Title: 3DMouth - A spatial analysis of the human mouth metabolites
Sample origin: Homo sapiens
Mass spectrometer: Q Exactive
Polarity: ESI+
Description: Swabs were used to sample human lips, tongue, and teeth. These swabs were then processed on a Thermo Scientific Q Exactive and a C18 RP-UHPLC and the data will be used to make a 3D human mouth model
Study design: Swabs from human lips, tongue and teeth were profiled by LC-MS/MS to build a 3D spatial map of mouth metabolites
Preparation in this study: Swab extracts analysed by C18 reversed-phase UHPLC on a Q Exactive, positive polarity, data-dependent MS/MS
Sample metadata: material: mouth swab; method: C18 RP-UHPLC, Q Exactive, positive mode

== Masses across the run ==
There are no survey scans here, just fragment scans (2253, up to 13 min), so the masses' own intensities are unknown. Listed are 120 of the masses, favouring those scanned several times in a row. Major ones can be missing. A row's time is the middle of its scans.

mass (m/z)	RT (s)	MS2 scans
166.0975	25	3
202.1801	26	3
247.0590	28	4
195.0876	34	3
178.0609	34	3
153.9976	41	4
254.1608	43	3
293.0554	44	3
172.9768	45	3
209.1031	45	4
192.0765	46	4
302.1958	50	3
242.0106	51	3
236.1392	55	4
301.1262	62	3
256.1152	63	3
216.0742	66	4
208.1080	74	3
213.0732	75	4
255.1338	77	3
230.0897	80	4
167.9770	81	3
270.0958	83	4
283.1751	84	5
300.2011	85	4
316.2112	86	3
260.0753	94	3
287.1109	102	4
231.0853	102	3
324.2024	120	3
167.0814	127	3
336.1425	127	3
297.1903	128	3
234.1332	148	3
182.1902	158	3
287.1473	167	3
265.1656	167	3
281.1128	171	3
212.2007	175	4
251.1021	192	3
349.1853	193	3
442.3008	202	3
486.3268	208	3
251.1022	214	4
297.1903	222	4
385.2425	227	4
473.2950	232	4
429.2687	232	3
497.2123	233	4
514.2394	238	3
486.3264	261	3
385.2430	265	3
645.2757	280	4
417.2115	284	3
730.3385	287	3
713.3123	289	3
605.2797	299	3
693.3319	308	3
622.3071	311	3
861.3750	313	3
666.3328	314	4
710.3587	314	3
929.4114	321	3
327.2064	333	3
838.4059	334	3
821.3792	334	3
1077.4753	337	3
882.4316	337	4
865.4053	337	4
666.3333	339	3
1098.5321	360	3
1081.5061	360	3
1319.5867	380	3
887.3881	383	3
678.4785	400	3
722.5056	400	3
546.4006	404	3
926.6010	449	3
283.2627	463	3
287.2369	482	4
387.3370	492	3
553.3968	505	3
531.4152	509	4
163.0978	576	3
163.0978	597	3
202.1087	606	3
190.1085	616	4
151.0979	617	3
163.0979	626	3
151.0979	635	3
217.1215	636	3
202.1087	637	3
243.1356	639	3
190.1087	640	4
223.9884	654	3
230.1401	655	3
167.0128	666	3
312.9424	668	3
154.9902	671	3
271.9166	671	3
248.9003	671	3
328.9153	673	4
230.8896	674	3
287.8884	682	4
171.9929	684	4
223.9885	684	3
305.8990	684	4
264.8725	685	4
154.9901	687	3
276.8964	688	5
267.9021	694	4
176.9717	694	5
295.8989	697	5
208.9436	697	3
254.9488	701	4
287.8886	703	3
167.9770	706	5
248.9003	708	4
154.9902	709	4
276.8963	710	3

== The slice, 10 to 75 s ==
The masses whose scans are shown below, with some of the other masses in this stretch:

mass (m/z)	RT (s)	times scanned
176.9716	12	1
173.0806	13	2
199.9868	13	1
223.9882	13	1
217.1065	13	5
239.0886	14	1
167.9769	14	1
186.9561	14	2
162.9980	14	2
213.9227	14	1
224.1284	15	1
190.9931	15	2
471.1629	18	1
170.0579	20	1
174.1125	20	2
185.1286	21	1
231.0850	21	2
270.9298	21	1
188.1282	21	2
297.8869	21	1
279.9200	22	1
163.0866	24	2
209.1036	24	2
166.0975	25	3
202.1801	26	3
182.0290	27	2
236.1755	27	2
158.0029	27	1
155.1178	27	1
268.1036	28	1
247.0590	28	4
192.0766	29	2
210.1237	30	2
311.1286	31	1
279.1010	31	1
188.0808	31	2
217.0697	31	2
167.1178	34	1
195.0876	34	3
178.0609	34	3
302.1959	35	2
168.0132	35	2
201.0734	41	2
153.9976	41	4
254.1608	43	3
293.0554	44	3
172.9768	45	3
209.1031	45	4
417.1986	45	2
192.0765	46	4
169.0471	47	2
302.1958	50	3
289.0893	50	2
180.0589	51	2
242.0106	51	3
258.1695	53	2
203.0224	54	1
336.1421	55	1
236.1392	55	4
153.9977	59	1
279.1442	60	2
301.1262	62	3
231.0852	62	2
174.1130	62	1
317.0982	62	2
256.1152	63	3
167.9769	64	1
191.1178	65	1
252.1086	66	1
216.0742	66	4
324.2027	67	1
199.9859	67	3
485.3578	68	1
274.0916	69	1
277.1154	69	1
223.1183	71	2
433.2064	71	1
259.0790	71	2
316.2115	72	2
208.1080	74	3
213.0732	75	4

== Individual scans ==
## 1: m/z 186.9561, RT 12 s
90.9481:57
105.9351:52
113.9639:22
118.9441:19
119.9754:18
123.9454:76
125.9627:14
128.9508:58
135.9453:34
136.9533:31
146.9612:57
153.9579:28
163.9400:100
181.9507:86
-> Reads as inorganic or metal-containing ion. Estimated probability 0.80.

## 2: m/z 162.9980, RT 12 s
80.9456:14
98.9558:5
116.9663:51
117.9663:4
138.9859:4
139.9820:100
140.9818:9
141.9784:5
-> Reads as inorganic or metal-containing ion. Estimated probability 0.80.

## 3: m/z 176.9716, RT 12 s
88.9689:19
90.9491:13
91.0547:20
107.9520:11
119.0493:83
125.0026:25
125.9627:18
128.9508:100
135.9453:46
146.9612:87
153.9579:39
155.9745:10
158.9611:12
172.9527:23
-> Reads as inorganic or metal-containing ion. Estimated probability 0.80.

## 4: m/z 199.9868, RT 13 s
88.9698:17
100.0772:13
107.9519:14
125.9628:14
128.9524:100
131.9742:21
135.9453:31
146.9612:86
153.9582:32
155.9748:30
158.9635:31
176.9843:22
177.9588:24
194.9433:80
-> Reads as inorganic or metal-containing ion. Estimated probability 0.80.

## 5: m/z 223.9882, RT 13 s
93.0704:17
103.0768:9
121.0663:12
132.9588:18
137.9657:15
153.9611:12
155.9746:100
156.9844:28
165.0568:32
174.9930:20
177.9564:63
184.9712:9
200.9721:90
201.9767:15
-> Reads as inorganic or metal-containing ion. Estimated probability 0.80.

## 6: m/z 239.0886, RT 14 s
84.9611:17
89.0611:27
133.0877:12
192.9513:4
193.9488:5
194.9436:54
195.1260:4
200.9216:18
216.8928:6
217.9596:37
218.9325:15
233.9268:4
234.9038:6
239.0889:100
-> Tentative composition C10H16NaO5+. This ion alone may not settle the call. Some main peaks are unassigned, so the spectrum may be mixed.

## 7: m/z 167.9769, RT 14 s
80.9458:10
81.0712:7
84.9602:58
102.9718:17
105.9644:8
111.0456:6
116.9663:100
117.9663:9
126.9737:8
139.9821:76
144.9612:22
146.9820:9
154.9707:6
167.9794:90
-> Reads as inorganic or metal-containing ion. Estimated probability 0.80.

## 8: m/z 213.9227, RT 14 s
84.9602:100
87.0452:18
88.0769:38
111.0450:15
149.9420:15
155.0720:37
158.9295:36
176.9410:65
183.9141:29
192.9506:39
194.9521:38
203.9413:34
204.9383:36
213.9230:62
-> Probably not a sample metabolite as such: iron adduct ion, FeC5H3N2O2Cl+. Estimated probability 0.87.

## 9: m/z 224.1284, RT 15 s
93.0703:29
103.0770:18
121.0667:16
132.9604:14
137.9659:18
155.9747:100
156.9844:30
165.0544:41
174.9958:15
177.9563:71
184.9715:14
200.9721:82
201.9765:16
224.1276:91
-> The ion is C12H18NO3+. This scan alone may not settle the call. Some main peaks are unassigned, so the spectrum may be mixed.

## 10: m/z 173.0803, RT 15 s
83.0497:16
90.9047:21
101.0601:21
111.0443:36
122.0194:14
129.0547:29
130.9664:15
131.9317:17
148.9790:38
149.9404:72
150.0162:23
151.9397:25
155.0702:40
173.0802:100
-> The ion is C8H13O4+.

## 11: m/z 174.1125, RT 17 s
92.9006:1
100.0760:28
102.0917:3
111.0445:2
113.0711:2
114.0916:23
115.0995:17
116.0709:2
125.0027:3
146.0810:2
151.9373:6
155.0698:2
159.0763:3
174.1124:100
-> Ion C8H16NO3+, likely [M+H]+ of C8H15NO3; structure open. Estimated probability 0.71.
Peak formulas, by exact mass:
- m/z 174.1124 C8H16NO3+ (precursor)
- m/z 146.0810 C6H12NO3+ (C2H4 lost)
- m/z 116.0709 C5H10NO2+ (C3H6O lost)
- m/z 114.0916 C6H12NO+ (C2H4O2 lost)
- m/z 111.0445 C6H7O2+
- m/z 102.0917 C5H12NO+ (C3H4O2 lost)
- m/z 100.0760 C5H10NO+ (C3H6O2 lost)

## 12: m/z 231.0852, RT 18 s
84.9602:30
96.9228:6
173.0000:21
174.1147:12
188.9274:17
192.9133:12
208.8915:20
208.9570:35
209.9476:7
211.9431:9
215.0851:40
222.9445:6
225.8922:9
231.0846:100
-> Tentative composition C9H12N4NaO2+. This ion alone may not settle the call. Some main peaks are unassigned, so the spectrum may be mixed.

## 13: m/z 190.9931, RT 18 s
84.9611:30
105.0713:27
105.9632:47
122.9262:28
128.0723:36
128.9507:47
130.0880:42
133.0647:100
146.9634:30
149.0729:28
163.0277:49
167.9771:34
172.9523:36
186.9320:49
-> Reads as inorganic or metal-containing ion. This scan alone may not settle the call. Estimated probability 0.78.

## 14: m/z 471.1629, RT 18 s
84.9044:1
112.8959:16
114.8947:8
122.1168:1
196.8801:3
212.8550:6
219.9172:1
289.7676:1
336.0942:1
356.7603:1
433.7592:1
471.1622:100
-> The ion is C20H32KO10+. This ion alone may not settle the call.

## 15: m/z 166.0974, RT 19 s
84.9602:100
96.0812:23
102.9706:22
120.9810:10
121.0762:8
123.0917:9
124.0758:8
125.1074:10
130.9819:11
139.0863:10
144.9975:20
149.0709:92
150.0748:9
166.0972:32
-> Ion C8H12N3O+, likely [M+H]+ of C8H11N3O; structure open. Some main peaks are unassigned, so the spectrum may be mixed.

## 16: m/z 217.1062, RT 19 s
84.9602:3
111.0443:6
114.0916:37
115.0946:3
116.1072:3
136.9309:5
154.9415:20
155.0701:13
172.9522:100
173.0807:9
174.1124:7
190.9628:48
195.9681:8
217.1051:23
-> Tentative composition C9H14N4NaO+. This scan alone may not settle the call. Some main peaks are unassigned, so the spectrum may be mixed.

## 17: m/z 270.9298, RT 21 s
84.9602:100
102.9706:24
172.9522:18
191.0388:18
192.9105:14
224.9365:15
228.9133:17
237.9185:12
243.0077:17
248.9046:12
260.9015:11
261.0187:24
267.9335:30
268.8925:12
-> Neutral losses: H3PO4 to 172.9522. Formula: undetermined. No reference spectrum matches.

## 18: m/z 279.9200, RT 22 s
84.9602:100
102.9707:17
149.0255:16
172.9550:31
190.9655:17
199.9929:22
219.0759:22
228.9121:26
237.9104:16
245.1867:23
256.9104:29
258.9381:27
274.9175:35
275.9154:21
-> Neutral losses: C2H2O to 237.9104. Formula: undetermined. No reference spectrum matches.

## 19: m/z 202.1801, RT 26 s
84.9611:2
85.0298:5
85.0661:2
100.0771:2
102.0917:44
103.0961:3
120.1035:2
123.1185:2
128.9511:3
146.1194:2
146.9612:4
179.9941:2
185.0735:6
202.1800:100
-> The ion is C11H24NO2+. Estimated probability 1.00.
Candidates for C11H23NO2 [M+H]+, with the chance of each:
- 4-Hydroxy-1-(2-hydroxyethyl)-2,2,6,6-tetramethylpiperidine, CC1(C)CC(O)CC(C)(C)N1CCO, p=11%
- not listed, p=89%
Peak formulas, by exact mass:
- m/z 202.1800 C11H24NO2+ (precursor)
- m/z 146.1194 C7H16NO2+ (C4H8 lost)
- m/z 123.1185 C9H15+
- m/z 120.1035 C5H14NO2+ (C6H10 lost)
- m/z 102.0917 C5H12NO+
- m/z 100.0771 C5H10NO+
- m/z 85.0661 C5H9O+
- m/z 85.0298 C4H5O2+

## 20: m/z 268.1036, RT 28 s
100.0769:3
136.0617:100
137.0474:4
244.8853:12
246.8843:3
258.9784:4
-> Ion C10H14N5O4+, likely [M+H]+ of C10H13N5O4; structure open. Estimated probability 0.94.
Peak formulas, by exact mass:
- m/z 136.0617 C5H6N5+

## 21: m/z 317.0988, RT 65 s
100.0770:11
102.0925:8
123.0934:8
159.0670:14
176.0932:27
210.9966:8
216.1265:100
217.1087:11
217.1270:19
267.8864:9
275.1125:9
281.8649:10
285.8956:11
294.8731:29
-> Small ions: 123.0934 C7H11N2+, 100.0770 C5H10NO+. Formula: undetermined. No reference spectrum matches.

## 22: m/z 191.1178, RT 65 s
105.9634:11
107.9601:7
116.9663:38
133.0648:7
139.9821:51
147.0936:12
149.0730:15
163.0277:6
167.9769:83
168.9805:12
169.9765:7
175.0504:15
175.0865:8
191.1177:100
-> Tentative composition C11H15N2O+. This scan alone may not settle the call. Some main peaks are unassigned, so the spectrum may be mixed.

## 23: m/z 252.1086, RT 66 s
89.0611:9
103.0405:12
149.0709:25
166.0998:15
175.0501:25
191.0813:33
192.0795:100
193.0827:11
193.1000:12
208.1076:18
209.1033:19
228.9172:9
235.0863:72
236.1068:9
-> Tentative composition C10H14N5O3+. This scan alone may not settle the call. Some main peaks are unassigned, so the spectrum may be mixed.

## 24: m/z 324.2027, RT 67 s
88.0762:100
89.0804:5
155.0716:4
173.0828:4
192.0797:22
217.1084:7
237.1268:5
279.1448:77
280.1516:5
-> Neutral losses: C2H7N to 279.1448. Small ions: 88.0762 C4H10NO+. Formula candidates: C14H30NO7+ 0.22. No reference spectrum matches.

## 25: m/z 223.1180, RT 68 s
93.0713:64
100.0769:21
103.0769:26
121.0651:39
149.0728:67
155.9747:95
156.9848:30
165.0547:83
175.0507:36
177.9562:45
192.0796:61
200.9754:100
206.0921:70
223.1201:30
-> The ion is C9H19O6+. This scan alone may not settle the call. Some main peaks are unassigned, so the spectrum may be mixed.

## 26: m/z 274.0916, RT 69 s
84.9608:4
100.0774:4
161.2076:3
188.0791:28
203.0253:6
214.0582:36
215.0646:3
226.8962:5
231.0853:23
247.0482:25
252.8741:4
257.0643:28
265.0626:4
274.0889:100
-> Neutral losses: NH3 to 257.0643, HNCO to 231.0853. Small ions: 100.0774 C5H10NO+. Formula: undetermined. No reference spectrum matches.

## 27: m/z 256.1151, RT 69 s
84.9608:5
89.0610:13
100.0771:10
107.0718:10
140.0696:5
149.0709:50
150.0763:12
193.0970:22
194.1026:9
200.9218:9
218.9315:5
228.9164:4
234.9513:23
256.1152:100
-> The ion is C10H19NNaO5+. This ion alone may not settle the call.

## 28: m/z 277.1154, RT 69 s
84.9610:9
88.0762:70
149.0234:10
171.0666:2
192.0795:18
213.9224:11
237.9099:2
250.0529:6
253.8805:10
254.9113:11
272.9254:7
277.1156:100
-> [M+Na]+ of C12H18N2O4; a weak lead is Cc1ccc(NC(=O)OCCOCCO)cc1N or something close to it. Estimated probability 0.50. Class: Benzene and substituted derivatives. This ion alone may not settle the call.
Peak formulas, by exact mass:
- m/z 277.1156 C12H18N2NaO4+ (precursor)
- m/z 149.0234 C8H5O3+
- m/z 88.0762 C4H10NO+

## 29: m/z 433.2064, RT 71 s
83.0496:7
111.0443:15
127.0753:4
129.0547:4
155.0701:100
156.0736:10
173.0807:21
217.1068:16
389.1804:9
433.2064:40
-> Tentatively 1,4,7,14,17,20-hexaoxacyclohexacosane-8,13,21,26-tetrone, O=C1CCCCC(=O)OCCOCCOC(=O)CCCCC(=O)OCCOCCO1 (C20H32O10, [M+H]+). Estimated probability 0.67. Class: Carboxylic acids and derivatives.
Candidates for C20H32O10 [M+H]+, with the chance of each:
- 1,4,7,14,17,20-hexaoxacyclohexacosane-8,13,21,26-tetrone, O=C1CCCCC(=O)OCCOCCOC(=O)CCCCC(=O)OCCOCCO1, p=67%
- not listed, p=33%
Peak formulas, by exact mass:
- m/z 433.2064 C20H33O10+ (precursor)
- m/z 389.1804 C18H29O9+ (C2H4O lost)
- m/z 217.1068 C10H17O5+
- m/z 173.0807 C8H13O4+
- m/z 129.0547 C6H9O3+
- m/z 111.0443 C6H7O2+
- m/z 83.0496 C5H7O+

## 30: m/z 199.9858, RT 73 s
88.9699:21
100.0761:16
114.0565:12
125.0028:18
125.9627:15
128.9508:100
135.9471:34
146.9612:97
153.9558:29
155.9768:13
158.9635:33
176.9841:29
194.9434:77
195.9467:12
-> Reads as inorganic or metal-containing ion. Estimated probability 0.80.

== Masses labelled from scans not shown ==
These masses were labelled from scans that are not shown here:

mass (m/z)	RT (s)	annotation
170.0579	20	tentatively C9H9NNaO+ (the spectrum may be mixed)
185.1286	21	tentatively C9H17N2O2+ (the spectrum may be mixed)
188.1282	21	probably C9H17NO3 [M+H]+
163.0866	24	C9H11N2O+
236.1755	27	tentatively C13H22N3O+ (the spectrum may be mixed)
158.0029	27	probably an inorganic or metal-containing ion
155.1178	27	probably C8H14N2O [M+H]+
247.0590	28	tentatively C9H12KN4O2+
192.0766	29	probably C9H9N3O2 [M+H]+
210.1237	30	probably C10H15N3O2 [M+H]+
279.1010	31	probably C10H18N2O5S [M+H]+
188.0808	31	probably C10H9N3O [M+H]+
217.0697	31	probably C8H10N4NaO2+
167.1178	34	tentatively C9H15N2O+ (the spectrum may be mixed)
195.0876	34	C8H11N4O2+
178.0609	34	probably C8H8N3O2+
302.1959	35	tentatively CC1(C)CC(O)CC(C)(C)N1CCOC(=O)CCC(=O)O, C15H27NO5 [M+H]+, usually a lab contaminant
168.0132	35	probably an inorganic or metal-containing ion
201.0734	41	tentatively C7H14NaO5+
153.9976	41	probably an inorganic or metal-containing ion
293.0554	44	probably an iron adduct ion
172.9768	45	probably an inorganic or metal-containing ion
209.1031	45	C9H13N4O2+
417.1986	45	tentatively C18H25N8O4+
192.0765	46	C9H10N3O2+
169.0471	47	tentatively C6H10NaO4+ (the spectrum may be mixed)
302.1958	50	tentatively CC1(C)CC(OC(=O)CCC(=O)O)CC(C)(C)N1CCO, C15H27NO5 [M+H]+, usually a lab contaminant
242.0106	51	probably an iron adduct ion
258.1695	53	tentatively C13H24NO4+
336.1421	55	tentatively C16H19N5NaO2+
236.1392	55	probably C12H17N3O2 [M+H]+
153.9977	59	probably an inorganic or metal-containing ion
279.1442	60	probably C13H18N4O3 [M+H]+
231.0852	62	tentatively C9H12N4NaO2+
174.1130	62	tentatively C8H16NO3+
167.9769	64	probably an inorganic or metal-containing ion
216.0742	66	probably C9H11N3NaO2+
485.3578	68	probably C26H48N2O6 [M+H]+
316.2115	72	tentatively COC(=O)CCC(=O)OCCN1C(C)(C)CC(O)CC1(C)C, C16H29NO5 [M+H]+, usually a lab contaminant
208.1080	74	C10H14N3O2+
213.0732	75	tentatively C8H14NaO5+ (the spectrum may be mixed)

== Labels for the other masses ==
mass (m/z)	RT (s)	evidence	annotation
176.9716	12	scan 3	probably an inorganic or metal-containing ion
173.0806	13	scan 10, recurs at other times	probably C8H13O4+ (perhaps background, or a peak's tail)
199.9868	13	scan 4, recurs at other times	probably an inorganic or metal-containing ion (perhaps background, or a peak's tail)
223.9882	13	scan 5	probably an inorganic or metal-containing ion
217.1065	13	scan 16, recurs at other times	tentatively C9H14N4NaO+ (the spectrum may be mixed) (perhaps background, or a peak's tail)
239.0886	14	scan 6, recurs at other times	tentatively C10H16NaO5+ (the spectrum may be mixed) (perhaps background, or a peak's tail)
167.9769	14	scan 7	probably an inorganic or metal-containing ion
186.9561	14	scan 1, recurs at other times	probably an inorganic or metal-containing ion (perhaps background, or a peak's tail)
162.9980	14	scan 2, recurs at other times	probably an inorganic or metal-containing ion (perhaps background, or a peak's tail)
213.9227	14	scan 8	probably an iron adduct ion
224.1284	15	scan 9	probably C12H18NO3+ (the spectrum may be mixed)
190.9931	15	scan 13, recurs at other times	probably an inorganic or metal-containing ion (perhaps background, or a peak's tail)
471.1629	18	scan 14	probably C20H32KO10+
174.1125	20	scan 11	probably C8H15NO3 [M+H]+
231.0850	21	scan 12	tentatively C9H12N4NaO2+ (the spectrum may be mixed)
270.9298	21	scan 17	unknown
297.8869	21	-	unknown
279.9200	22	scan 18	unknown
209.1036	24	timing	probably [M+NH4]+ of the molecule that gives 192.0766 (C9H9N3O2)
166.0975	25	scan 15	probably C8H11N3O [M+H]+ (the spectrum may be mixed)
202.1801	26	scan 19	C11H24NO2+
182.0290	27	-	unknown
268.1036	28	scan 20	probably C10H13N5O4 [M+H]+
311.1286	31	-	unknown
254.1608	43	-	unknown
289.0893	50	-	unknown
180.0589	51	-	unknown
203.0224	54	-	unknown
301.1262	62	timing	probably [M+Na]+ of the molecule that gives 279.1442 (C13H18N4O3)
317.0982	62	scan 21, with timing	probably [M+K]+ of the molecule that gives 279.1442 (C13H18N4O3)
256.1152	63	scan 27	probably C10H19NNaO5+
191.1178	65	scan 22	tentatively C11H15N2O+ (the spectrum may be mixed)
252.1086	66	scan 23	tentatively C10H14N5O3+ (the spectrum may be mixed)
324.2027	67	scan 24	unknown
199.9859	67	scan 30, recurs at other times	probably an inorganic or metal-containing ion (perhaps background, or a peak's tail)
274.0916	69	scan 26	unknown
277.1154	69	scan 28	tentatively Cc1ccc(NC(=O)OCCOCCO)cc1N or an isomer, C12H18N2O4 [M+Na]+
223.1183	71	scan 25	probably C9H19O6+ (the spectrum may be mixed)
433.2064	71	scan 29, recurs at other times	tentatively 1,4,7,14,17,20-hexaoxacyclohexacosane-8,13,21,26-tetrone, C20H32O10 [M+H]+, usually a lab contaminant (perhaps background, or a peak's tail)
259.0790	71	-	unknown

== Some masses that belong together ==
- At 29 s, 2 masses probably come from one molecule, C9H9N3O2: 192.0766 [M+H]+ and 209.1036 [M+NH4]+.
- At 60 s, 3 masses probably come from one molecule, C13H18N4O3: 279.1442 [M+H]+, 301.1262 [M+Na]+ and 317.0982 [M+K]+.